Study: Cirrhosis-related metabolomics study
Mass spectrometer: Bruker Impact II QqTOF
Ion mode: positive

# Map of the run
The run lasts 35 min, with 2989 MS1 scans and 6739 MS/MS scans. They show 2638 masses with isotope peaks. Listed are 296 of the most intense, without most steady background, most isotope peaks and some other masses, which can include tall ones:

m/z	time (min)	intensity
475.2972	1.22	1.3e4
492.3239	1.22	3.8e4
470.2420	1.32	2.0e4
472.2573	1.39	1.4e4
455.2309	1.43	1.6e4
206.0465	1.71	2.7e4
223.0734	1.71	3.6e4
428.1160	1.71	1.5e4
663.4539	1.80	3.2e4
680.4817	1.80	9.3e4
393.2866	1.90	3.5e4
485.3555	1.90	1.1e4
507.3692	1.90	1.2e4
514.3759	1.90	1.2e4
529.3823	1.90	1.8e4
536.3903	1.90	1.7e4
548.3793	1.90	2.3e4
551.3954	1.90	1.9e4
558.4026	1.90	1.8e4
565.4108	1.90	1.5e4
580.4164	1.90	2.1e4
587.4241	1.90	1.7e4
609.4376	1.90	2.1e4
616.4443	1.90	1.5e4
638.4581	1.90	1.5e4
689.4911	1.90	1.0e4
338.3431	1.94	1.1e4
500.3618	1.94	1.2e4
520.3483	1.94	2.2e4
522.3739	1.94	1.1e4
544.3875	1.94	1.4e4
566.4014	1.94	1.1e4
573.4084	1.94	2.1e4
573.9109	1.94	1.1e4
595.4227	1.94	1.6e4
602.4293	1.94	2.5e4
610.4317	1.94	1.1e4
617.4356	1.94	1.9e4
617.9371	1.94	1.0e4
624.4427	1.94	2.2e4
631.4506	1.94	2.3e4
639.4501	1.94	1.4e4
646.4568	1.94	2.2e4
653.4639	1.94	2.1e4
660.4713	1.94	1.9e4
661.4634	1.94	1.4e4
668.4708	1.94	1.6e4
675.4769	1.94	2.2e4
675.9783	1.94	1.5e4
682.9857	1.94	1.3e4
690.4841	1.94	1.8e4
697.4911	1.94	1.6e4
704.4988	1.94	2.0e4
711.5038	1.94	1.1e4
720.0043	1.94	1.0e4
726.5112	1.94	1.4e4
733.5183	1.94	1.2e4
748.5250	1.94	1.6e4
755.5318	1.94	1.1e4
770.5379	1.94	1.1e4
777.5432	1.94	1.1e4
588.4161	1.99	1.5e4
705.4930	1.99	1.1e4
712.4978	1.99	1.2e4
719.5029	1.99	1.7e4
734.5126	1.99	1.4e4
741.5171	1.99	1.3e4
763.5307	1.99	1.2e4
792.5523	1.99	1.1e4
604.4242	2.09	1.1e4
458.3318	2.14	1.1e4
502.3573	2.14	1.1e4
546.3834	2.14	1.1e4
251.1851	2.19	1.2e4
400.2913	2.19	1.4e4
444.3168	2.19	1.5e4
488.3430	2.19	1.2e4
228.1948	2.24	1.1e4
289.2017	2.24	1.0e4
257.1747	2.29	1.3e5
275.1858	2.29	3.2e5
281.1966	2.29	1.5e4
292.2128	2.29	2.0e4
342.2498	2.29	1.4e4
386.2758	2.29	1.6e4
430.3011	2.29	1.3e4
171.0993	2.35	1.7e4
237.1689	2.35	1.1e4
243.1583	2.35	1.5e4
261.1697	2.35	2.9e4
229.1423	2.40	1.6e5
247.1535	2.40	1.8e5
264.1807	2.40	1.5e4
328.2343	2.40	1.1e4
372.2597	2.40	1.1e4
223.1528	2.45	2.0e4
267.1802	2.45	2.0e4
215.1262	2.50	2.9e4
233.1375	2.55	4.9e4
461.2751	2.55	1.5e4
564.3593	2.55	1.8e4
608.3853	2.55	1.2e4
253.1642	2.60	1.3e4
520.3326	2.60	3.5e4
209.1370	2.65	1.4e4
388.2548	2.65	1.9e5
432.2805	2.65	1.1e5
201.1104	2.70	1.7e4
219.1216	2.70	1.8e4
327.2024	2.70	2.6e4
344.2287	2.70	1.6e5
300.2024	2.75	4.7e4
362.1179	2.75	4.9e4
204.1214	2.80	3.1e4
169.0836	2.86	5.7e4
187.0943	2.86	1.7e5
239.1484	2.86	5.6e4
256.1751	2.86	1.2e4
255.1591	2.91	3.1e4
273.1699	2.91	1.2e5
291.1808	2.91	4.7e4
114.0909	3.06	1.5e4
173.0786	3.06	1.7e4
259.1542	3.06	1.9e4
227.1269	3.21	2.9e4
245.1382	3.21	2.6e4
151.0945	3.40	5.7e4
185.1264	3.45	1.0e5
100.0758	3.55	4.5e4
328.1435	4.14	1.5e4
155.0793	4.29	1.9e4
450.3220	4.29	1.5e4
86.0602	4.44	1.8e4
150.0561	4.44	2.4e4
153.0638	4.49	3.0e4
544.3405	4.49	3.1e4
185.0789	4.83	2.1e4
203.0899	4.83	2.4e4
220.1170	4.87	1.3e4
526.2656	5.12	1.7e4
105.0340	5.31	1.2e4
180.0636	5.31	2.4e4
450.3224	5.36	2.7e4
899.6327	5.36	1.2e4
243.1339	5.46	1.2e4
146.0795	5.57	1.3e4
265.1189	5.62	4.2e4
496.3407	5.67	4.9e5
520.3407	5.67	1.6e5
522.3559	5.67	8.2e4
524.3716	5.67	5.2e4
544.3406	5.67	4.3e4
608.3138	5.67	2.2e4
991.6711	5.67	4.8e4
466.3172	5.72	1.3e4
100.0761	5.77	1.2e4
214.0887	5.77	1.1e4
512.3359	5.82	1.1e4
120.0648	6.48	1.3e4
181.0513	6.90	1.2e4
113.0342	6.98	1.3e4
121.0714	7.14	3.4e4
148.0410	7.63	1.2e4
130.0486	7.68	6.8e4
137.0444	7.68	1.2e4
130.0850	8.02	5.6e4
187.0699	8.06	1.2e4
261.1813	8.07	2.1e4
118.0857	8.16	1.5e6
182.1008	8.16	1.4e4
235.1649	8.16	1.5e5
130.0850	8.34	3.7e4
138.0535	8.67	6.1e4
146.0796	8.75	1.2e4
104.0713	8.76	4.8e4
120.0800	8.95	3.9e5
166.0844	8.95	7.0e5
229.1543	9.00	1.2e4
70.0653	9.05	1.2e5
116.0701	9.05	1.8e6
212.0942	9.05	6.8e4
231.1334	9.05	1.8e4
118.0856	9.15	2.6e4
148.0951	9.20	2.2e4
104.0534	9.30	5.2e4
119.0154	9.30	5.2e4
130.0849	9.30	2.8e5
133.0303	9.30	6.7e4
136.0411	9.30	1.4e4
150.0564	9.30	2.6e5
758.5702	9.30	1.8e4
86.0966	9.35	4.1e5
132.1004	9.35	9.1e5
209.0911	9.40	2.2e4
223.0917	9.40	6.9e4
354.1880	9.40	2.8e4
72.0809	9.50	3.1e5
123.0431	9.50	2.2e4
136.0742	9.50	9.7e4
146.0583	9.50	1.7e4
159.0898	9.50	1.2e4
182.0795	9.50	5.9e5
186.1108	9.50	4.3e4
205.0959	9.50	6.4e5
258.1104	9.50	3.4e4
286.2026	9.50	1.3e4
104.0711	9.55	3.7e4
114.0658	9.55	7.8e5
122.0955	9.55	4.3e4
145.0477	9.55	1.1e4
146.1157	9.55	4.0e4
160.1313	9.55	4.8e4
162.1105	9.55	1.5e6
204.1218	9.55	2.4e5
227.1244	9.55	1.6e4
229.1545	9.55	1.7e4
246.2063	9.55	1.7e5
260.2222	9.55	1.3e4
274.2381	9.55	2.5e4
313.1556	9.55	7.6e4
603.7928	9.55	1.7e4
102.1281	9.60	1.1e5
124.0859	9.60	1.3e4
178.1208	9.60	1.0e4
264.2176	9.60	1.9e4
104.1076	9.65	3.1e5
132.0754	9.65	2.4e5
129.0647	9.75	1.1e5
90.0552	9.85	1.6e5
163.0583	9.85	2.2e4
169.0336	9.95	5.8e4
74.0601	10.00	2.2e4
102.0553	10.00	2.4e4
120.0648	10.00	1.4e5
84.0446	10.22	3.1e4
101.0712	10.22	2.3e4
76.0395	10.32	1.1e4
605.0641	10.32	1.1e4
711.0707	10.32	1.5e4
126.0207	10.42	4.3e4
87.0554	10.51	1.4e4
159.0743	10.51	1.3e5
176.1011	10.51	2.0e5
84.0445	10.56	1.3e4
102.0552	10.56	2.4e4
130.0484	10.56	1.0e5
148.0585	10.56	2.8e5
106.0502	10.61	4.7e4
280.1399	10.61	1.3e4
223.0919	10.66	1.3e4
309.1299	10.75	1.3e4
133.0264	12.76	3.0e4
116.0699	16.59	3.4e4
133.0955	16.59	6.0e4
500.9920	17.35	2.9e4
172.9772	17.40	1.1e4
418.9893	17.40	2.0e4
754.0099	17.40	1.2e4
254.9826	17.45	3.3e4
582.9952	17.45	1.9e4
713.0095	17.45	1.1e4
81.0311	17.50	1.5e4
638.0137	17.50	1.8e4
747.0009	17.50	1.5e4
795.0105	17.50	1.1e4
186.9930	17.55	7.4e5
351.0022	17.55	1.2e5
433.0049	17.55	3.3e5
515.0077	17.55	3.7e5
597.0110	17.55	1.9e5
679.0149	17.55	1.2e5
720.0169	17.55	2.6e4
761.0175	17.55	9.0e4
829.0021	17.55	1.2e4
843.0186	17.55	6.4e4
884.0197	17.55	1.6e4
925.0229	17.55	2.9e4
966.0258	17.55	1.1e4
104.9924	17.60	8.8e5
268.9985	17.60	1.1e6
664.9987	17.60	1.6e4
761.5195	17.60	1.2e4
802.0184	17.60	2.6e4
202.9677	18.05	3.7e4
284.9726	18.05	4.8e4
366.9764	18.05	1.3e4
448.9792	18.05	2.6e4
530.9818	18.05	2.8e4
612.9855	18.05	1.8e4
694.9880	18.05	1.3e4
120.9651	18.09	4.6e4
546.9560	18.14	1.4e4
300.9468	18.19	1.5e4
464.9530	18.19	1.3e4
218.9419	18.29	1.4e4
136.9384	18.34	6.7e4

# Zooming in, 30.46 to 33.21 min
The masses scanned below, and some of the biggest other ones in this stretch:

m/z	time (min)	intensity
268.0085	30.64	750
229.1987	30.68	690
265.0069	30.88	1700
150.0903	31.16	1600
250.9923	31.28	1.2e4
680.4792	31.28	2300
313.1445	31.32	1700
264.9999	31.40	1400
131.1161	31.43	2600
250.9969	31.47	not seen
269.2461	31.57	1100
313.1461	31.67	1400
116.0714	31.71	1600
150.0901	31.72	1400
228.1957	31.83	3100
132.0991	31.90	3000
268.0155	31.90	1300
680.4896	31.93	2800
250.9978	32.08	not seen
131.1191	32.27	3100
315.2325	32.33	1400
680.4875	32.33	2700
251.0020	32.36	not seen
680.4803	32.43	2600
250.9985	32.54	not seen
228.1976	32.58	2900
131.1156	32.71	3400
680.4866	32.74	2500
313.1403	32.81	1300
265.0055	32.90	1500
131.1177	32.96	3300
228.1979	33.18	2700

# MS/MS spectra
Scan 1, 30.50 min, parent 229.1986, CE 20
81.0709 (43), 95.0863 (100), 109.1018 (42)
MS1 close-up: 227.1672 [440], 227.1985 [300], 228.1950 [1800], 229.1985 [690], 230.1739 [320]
Ion formula C13H26NO2+; adduct and structure open. The selected precursor is its M+1 isotope peak. Confidence 0.98.

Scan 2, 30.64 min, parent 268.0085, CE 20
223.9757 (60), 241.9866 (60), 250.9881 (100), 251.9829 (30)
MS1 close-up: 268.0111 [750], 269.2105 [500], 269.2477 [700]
Likely inorganic or metal-containing ion. Confidence 0.80.

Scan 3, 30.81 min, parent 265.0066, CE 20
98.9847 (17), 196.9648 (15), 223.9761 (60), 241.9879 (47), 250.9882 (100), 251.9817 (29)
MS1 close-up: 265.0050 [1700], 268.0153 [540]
Likely inorganic or metal-containing ion. Confidence 0.80.

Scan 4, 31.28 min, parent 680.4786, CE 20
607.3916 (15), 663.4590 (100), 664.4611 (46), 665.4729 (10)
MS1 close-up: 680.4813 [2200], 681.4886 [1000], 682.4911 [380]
Tentatively Tris(2,4-di-tert-butylphenyl)phosphate, CC(C)(C)c1ccc(OP(=O)(Oc2ccc(C(C)(C)C)cc2C(C)(C)C)Oc2ccc(C(C)(C)C)cc2C(C)(C)C)c(C(C)(C)C)c1 or a related isomer (C42H63O4P, [M+NH4]+). This spectrum alone may not be enough to confirm it. Confidence 0.51.
Assigned peaks: 607.3916 C38H56O4P+; 663.4590 C42H64O4P+
Ranked candidates for C42H63O4P [M+NH4]+: Tris(2,4-di-tert-butylphenyl)phosphate, CC(C)(C)c1ccc(OP(=O)(Oc2ccc(C(C)(C)C)cc2C(C)(C)C)Oc2ccc(C(C)(C)C)cc2C(C)(C)C)c(C(C)(C)C)c1: 0.34; other: 0.66

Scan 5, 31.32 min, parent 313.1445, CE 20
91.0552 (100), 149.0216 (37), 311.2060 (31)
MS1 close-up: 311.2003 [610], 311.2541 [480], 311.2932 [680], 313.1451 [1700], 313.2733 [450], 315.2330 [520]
Likely Benzyl butyl phthalate, CCCCOC(=O)c1ccccc1C(=O)OCc1ccccc1 or a close isomer (C19H20O4, [M+H]+). Confidence 0.83. Class: Benzene and substituted derivatives. This scan alone may not settle the call.
Assigned peaks: 91.0552 C7H7+; 149.0216 C8H5O3+

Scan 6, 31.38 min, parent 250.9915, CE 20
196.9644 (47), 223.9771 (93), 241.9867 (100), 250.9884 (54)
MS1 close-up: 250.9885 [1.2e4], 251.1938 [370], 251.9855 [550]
Likely inorganic or metal-containing ion. This scan alone may not settle the call. Confidence 0.68.

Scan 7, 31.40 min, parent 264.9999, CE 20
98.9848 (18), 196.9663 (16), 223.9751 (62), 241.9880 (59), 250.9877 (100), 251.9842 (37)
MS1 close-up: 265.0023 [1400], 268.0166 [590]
Likely inorganic or metal-containing ion. Confidence 0.80.

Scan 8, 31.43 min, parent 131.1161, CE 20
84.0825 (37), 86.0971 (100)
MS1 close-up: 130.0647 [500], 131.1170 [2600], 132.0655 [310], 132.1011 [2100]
Likely formula C6H14N2O ([M+H]+, ion C6H15N2O+). Confidence 0.87.
Assigned peaks: 84.0825 C5H10N+; 86.0971 C5H12N+
Ranked candidates for C6H14N2O [M+H]+: 2-(ethylamino)butanamide, CCNC(CC)C(N)=O: 0.05; 2-[ethyl(methyl)amino]propanamide, CCN(C)C(C)C(N)=O: 0.05; isoleucinamide, CCC(C)C(N)C(N)=O: 0.05; CC(C)CC(N)C(N)=O: 0.05; other: 0.80

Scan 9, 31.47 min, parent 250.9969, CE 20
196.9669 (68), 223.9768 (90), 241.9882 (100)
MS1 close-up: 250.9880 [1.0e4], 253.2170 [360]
Likely inorganic or metal-containing ion. Confidence 0.80.

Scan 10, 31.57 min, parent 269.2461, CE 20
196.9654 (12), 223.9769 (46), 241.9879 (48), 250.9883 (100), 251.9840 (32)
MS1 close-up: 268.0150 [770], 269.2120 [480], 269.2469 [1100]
Likely inorganic or metal-containing ion. Confidence 0.80.

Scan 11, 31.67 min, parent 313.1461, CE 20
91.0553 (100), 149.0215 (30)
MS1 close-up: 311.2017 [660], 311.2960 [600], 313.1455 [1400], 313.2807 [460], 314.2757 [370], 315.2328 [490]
Likely Benzyl butyl phthalate, CCCCOC(=O)c1ccccc1C(=O)OCc1ccccc1 or a close isomer (C19H20O4, [M+H]+). This scan alone may not settle the call. Confidence 0.83.
Assigned peaks: 91.0553 C7H7+; 149.0215 C8H5O3+

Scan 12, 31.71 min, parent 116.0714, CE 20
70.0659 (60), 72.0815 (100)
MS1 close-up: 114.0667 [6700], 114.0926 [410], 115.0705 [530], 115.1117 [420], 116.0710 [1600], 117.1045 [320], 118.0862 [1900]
Likely formula C5H9NO2 ([M+H]+, ion C5H10NO2+). This scan alone may not settle the call. Confidence 0.89.
Assigned peaks: 70.0659 C4H8N+; 72.0815 C4H10N+
Ranked candidates for C5H9NO2 [M+H]+: Proline, O=C(O)C1CCCN1: 0.26; 3,5-dimethyl-1,3-oxazolidin-2-one, CC1CN(C)C(=O)O1: 0.05; other: 0.69

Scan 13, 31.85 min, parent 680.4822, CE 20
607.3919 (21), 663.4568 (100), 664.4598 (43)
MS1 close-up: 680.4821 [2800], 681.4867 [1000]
[M+NH4]+ of C42H63O4P; best candidate, uncertain: Tris(2,4-di-tert-butylphenyl)phosphate, CC(C)(C)c1ccc(OP(=O)(Oc2ccc(C(C)(C)C)cc2C(C)(C)C)Oc2ccc(C(C)(C)C)cc2C(C)(C)C)c(C(C)(C)C)c1. Confidence 0.51.
Assigned peaks: 607.3919 C38H56O4P+; 663.4568 C42H64O4P+
Ranked candidates for C42H63O4P [M+NH4]+: Tris(2,4-di-tert-butylphenyl)phosphate, CC(C)(C)c1ccc(OP(=O)(Oc2ccc(C(C)(C)C)cc2C(C)(C)C)Oc2ccc(C(C)(C)C)cc2C(C)(C)C)c(C(C)(C)C)c1: 0.51; other: 0.49

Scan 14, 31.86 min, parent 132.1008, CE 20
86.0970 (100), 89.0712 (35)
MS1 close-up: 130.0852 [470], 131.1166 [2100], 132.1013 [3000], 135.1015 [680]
Likely formula C6H13NO2 ([M+H]+, ion C6H14NO2+). Confidence 0.99. Class: Carboxylic acids and derivatives.
Assigned peaks: 86.0970 C5H12N+
Ranked candidates for C6H13NO2 [M+H]+: Leucine, CC(C)CC(N)C(=O)O: 0.13; Isoleucine, CCC(C)C(N)C(=O)O: 0.07; other: 0.80

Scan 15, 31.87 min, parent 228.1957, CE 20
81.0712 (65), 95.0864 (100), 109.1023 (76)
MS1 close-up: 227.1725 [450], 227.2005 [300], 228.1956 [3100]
Ion formula C13H26NO2+; adduct and structure open. Confidence 1.00.
Assigned peaks: 81.0712 C6H9+; 95.0864 C7H11+; 109.1023 C8H13+

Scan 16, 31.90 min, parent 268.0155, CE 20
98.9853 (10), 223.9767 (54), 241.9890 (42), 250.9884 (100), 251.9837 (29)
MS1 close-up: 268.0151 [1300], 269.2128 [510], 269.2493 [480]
Likely inorganic or metal-containing ion. Confidence 0.80.

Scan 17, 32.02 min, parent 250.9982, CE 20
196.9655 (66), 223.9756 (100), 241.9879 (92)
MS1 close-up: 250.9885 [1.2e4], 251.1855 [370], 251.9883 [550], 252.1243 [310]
Likely inorganic or metal-containing ion. Confidence 0.80.

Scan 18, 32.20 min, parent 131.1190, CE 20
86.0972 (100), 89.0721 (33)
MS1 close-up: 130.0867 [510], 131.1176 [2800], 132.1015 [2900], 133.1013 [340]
Likely formula C6H14N2O ([M+H]+, ion C6H15N2O+). This scan alone may not settle the call. Confidence 0.81.
Assigned peaks: 86.0972 C5H12N+; 89.0721 C3H9N2O+
Ranked candidates for C6H14N2O [M+H]+: 2-(ethylamino)butanamide, CCNC(CC)C(N)=O: 0.07; 2-[ethyl(methyl)amino]propanamide, CCN(C)C(C)C(N)=O: 0.06; isoleucinamide, CCC(C)C(N)C(N)=O: 0.06; CC(C)CC(N)C(N)=O: 0.04; other: 0.77

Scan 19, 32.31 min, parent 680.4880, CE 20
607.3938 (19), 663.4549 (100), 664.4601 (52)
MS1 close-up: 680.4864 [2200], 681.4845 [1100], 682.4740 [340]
[M+NH4]+ of C42H63O4P; best candidate, uncertain: Tris(2,4-di-tert-butylphenyl)phosphate, CC(C)(C)c1ccc(OP(=O)(Oc2ccc(C(C)(C)C)cc2C(C)(C)C)Oc2ccc(C(C)(C)C)cc2C(C)(C)C)c(C(C)(C)C)c1. Confidence 0.51.
Assigned peaks: 607.3938 C38H56O4P+; 663.4549 C42H64O4P+
Ranked candidates for C42H63O4P [M+NH4]+: Tris(2,4-di-tert-butylphenyl)phosphate, CC(C)(C)c1ccc(OP(=O)(Oc2ccc(C(C)(C)C)cc2C(C)(C)C)Oc2ccc(C(C)(C)C)cc2C(C)(C)C)c(C(C)(C)C)c1: 0.51; other: 0.49

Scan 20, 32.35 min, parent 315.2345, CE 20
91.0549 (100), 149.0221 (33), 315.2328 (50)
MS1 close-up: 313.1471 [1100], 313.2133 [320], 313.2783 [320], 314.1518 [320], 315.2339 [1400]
Ion formula probably C21H31O2+. This scan alone may not settle the call. Confidence 0.78.
Assigned peaks: 91.0549 C7H7+; 315.2328 C21H31O2+ precursor

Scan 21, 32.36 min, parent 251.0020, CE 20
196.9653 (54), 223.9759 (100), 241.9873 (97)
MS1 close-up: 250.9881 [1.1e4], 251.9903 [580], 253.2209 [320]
Likely inorganic or metal-containing ion. Confidence 0.80.

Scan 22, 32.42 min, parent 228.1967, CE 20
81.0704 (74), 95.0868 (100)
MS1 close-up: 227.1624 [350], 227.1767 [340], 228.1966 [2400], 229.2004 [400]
Ion formula C13H26NO2+; adduct and structure open. This scan alone may not settle the call. Confidence 0.98.
Assigned peaks: 81.0704 C6H9+; 95.0868 C7H11+

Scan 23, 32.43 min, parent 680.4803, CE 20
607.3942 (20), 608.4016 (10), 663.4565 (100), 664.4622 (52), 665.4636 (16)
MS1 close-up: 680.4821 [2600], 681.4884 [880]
[M+NH4]+ of C42H63O4P; best candidate, uncertain: Tris(2,4-di-tert-butylphenyl)phosphate, CC(C)(C)c1ccc(OP(=O)(Oc2ccc(C(C)(C)C)cc2C(C)(C)C)Oc2ccc(C(C)(C)C)cc2C(C)(C)C)c(C(C)(C)C)c1. Confidence 0.51.
Assigned peaks: 607.3942 C38H56O4P+; 663.4565 C42H64O4P+
Ranked candidates for C42H63O4P [M+NH4]+: Tris(2,4-di-tert-butylphenyl)phosphate, CC(C)(C)c1ccc(OP(=O)(Oc2ccc(C(C)(C)C)cc2C(C)(C)C)Oc2ccc(C(C)(C)C)cc2C(C)(C)C)c(C(C)(C)C)c1: 0.51; other: 0.49

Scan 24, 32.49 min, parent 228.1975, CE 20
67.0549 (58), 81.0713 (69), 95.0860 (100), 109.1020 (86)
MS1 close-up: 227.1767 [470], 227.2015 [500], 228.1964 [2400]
Ion formula C13H26NO2+; adduct and structure open. This scan alone may not settle the call. Confidence 0.93.
Assigned peaks: 67.0549 C5H7+; 81.0713 C6H9+; 95.0860 C7H11+; 109.1020 C8H13+

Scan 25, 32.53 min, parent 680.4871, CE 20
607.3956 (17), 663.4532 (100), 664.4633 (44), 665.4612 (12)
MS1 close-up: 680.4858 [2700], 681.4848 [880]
[M+NH4]+ of C42H63O4P; best candidate, uncertain: Tris(2,4-di-tert-butylphenyl)phosphate, CC(C)(C)c1ccc(OP(=O)(Oc2ccc(C(C)(C)C)cc2C(C)(C)C)Oc2ccc(C(C)(C)C)cc2C(C)(C)C)c(C(C)(C)C)c1. Confidence 0.51.
Assigned peaks: 607.3956 C38H56O4P+; 663.4532 C42H64O4P+
Ranked candidates for C42H63O4P [M+NH4]+: Tris(2,4-di-tert-butylphenyl)phosphate, CC(C)(C)c1ccc(OP(=O)(Oc2ccc(C(C)(C)C)cc2C(C)(C)C)Oc2ccc(C(C)(C)C)cc2C(C)(C)C)c(C(C)(C)C)c1: 0.51; other: 0.49

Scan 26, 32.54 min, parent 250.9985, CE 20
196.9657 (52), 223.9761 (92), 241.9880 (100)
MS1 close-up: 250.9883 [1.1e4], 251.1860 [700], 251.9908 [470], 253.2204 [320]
Likely inorganic or metal-containing ion. Confidence 0.80.

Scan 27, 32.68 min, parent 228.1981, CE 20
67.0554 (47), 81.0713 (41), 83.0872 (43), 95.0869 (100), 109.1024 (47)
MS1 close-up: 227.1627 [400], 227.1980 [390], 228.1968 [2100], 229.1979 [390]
Ion formula probably C13H26NO2+. This scan alone may not settle the call. Confidence 0.85.
Assigned peaks: 67.0554 C5H7+; 81.0713 C6H9+; 83.0872 C6H11+; 95.0869 C7H11+; 109.1024 C8H13+

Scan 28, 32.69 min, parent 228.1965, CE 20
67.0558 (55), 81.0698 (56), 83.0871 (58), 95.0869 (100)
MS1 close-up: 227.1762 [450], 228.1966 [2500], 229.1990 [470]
Ion formula C13H26NO2+; adduct and structure open. This scan alone may not settle the call. Confidence 0.98.
Assigned peaks: 67.0558 C5H7+; 81.0698 C6H9+; 83.0871 C6H11+; 95.0869 C7H11+

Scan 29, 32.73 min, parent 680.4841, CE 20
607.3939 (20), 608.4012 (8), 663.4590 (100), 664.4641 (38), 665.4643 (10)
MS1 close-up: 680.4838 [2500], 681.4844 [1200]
[M+NH4]+ of C42H63O4P; best candidate, uncertain: Tris(2,4-di-tert-butylphenyl)phosphate, CC(C)(C)c1ccc(OP(=O)(Oc2ccc(C(C)(C)C)cc2C(C)(C)C)Oc2ccc(C(C)(C)C)cc2C(C)(C)C)c(C(C)(C)C)c1. Confidence 0.51.
Assigned peaks: 607.3939 C38H56O4P+; 663.4590 C42H64O4P+
Ranked candidates for C42H63O4P [M+NH4]+: Tris(2,4-di-tert-butylphenyl)phosphate, CC(C)(C)c1ccc(OP(=O)(Oc2ccc(C(C)(C)C)cc2C(C)(C)C)Oc2ccc(C(C)(C)C)cc2C(C)(C)C)c(C(C)(C)C)c1: 0.51; other: 0.49

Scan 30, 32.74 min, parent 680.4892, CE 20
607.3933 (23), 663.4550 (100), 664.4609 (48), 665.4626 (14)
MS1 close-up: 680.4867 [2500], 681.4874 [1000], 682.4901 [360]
[M+NH4]+ of C42H63O4P; best candidate, uncertain: Tris(2,4-di-tert-butylphenyl)phosphate, CC(C)(C)c1ccc(OP(=O)(Oc2ccc(C(C)(C)C)cc2C(C)(C)C)Oc2ccc(C(C)(C)C)cc2C(C)(C)C)c(C(C)(C)C)c1. Confidence 0.51.
Assigned peaks: 607.3933 C38H56O4P+; 663.4550 C42H64O4P+
Ranked candidates for C42H63O4P [M+NH4]+: Tris(2,4-di-tert-butylphenyl)phosphate, CC(C)(C)c1ccc(OP(=O)(Oc2ccc(C(C)(C)C)cc2C(C)(C)C)Oc2ccc(C(C)(C)C)cc2C(C)(C)C)c(C(C)(C)C)c1: 0.51; other: 0.49

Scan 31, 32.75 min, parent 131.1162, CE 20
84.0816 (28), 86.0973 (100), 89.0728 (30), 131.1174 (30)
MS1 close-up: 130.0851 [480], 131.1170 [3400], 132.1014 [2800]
Likely formula C6H14N2O ([M+H]+, ion C6H15N2O+). Confidence 0.87. Class: Carboxylic acids and derivatives.
Assigned peaks: 84.0816 C5H10N+; 86.0973 C5H12N+; 131.1174 C6H15N2O+ precursor
Ranked candidates for C6H14N2O [M+H]+: 2-(ethylamino)butanamide, CCNC(CC)C(N)=O: 0.05; 2-[ethyl(methyl)amino]propanamide, CCN(C)C(C)C(N)=O: 0.05; isoleucinamide, CCC(C)C(N)C(N)=O: 0.05; CC(C)CC(N)C(N)=O: 0.05; other: 0.80

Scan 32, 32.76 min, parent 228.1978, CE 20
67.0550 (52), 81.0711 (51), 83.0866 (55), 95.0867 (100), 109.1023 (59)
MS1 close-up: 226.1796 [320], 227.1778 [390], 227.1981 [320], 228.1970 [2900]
Ion formula C13H26NO2+; adduct and structure open. This scan alone may not settle the call. Confidence 0.94.
Assigned peaks: 67.0550 C5H7+; 81.0711 C6H9+; 83.0866 C6H11+; 95.0867 C7H11+; 109.1023 C8H13+

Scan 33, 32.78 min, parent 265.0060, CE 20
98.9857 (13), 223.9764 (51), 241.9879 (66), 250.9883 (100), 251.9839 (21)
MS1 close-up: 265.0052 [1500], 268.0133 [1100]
Likely inorganic or metal-containing ion. Confidence 0.80.

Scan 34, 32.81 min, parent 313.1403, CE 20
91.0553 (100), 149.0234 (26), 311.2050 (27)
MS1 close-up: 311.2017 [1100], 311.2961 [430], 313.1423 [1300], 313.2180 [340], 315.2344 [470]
Likely Benzyl butyl phthalate, CCCCOC(=O)c1ccccc1C(=O)OCc1ccccc1 or a close isomer (C19H20O4, [M+H]+). Confidence 0.81. Class: Benzene and substituted derivatives. This scan alone may not settle the call.
Assigned peaks: 91.0553 C7H7+; 149.0234 C8H5O3+

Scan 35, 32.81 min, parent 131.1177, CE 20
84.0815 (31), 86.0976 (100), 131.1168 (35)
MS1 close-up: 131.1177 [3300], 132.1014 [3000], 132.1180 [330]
Likely formula C6H14N2O ([M+H]+, ion C6H15N2O+). Confidence 0.81.
Assigned peaks: 84.0815 C5H10N+; 86.0976 C5H12N+; 131.1168 C6H15N2O+ precursor

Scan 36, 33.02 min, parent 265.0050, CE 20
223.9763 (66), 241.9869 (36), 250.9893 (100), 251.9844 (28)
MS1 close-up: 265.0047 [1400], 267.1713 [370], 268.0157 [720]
Likely inorganic or metal-containing ion. Confidence 0.80.

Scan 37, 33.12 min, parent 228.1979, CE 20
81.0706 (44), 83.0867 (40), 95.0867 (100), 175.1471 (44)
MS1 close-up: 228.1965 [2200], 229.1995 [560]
Ion formula C13H26NO2+; adduct and structure open. This scan alone may not settle the call. Confidence 0.97.
Assigned peaks: 81.0706 C6H9+; 83.0867 C6H11+; 95.0867 C7H11+; 175.1471 C13H19+

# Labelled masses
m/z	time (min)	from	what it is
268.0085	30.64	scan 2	probably an inorganic or metal-containing ion
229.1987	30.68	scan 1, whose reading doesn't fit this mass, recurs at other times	no label (perhaps background, or a peak's tail)
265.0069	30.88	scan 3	probably an inorganic or metal-containing ion
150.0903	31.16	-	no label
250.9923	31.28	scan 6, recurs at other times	probably an inorganic or metal-containing ion (perhaps background, or a peak's tail)
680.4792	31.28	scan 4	tentatively Tris(2,4-di-tert-butylphenyl)phosphate or an isomer, C42H63O4P [M+NH4]+, usually a lab contaminant
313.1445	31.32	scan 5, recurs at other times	likely Benzyl butyl phthalate or an isomer, C19H20O4 [M+H]+, usually a lab contaminant (perhaps background, or a peak's tail)
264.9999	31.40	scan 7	probably an inorganic or metal-containing ion
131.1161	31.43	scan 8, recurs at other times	probably C6H14N2O [M+H]+ (perhaps background, or a peak's tail)
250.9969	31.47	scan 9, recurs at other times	probably an inorganic or metal-containing ion (not in the survey scan, so doubtful) (perhaps background, or a peak's tail)
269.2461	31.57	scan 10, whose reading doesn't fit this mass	no label
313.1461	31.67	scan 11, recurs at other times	likely Benzyl butyl phthalate or an isomer, C19H20O4 [M+H]+, usually a lab contaminant (perhaps background, or a peak's tail)
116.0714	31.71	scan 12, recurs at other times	probably C5H9NO2 [M+H]+ (perhaps background, or a peak's tail)
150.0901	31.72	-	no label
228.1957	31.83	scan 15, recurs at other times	C13H26NO2+ (perhaps background, or a peak's tail)
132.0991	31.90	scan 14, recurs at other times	probably C6H13NO2 [M+H]+ (perhaps background, or a peak's tail)
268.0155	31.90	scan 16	probably an inorganic or metal-containing ion
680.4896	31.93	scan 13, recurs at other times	tentatively Tris(2,4-di-tert-butylphenyl)phosphate, C42H63O4P [M+NH4]+, usually a lab contaminant (perhaps background, or a peak's tail)
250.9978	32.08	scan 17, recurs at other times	probably an inorganic or metal-containing ion (not in the survey scan, so doubtful) (perhaps background, or a peak's tail)
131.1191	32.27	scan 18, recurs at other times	probably C6H14N2O [M+H]+ (perhaps background, or a peak's tail)
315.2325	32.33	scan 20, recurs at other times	tentatively C21H31O2+ (perhaps background, or a peak's tail)
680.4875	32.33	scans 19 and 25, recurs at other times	tentatively Tris(2,4-di-tert-butylphenyl)phosphate, C42H63O4P [M+NH4]+, usually a lab contaminant (perhaps background, or a peak's tail)
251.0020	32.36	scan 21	probably an inorganic or metal-containing ion (not in the survey scan, so doubtful)
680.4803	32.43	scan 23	tentatively Tris(2,4-di-tert-butylphenyl)phosphate, C42H63O4P [M+NH4]+, usually a lab contaminant
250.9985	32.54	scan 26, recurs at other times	probably an inorganic or metal-containing ion (not in the survey scan, so doubtful) (perhaps background, or a peak's tail)
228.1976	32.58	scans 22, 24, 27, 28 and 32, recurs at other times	probably C13H26NO2+ (perhaps background, or a peak's tail)
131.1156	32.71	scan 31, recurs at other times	probably C6H14N2O [M+H]+ (perhaps background, or a peak's tail)
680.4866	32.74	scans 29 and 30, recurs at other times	tentatively Tris(2,4-di-tert-butylphenyl)phosphate, C42H63O4P [M+NH4]+, usually a lab contaminant (perhaps background, or a peak's tail)
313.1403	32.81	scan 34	likely Benzyl butyl phthalate or an isomer, C19H20O4 [M+H]+, usually a lab contaminant
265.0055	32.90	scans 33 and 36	probably an inorganic or metal-containing ion
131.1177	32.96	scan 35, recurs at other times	probably C6H14N2O [M+H]+ (perhaps background, or a peak's tail)
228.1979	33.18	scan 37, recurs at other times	probably C13H26NO2+ (perhaps background, or a peak's tail)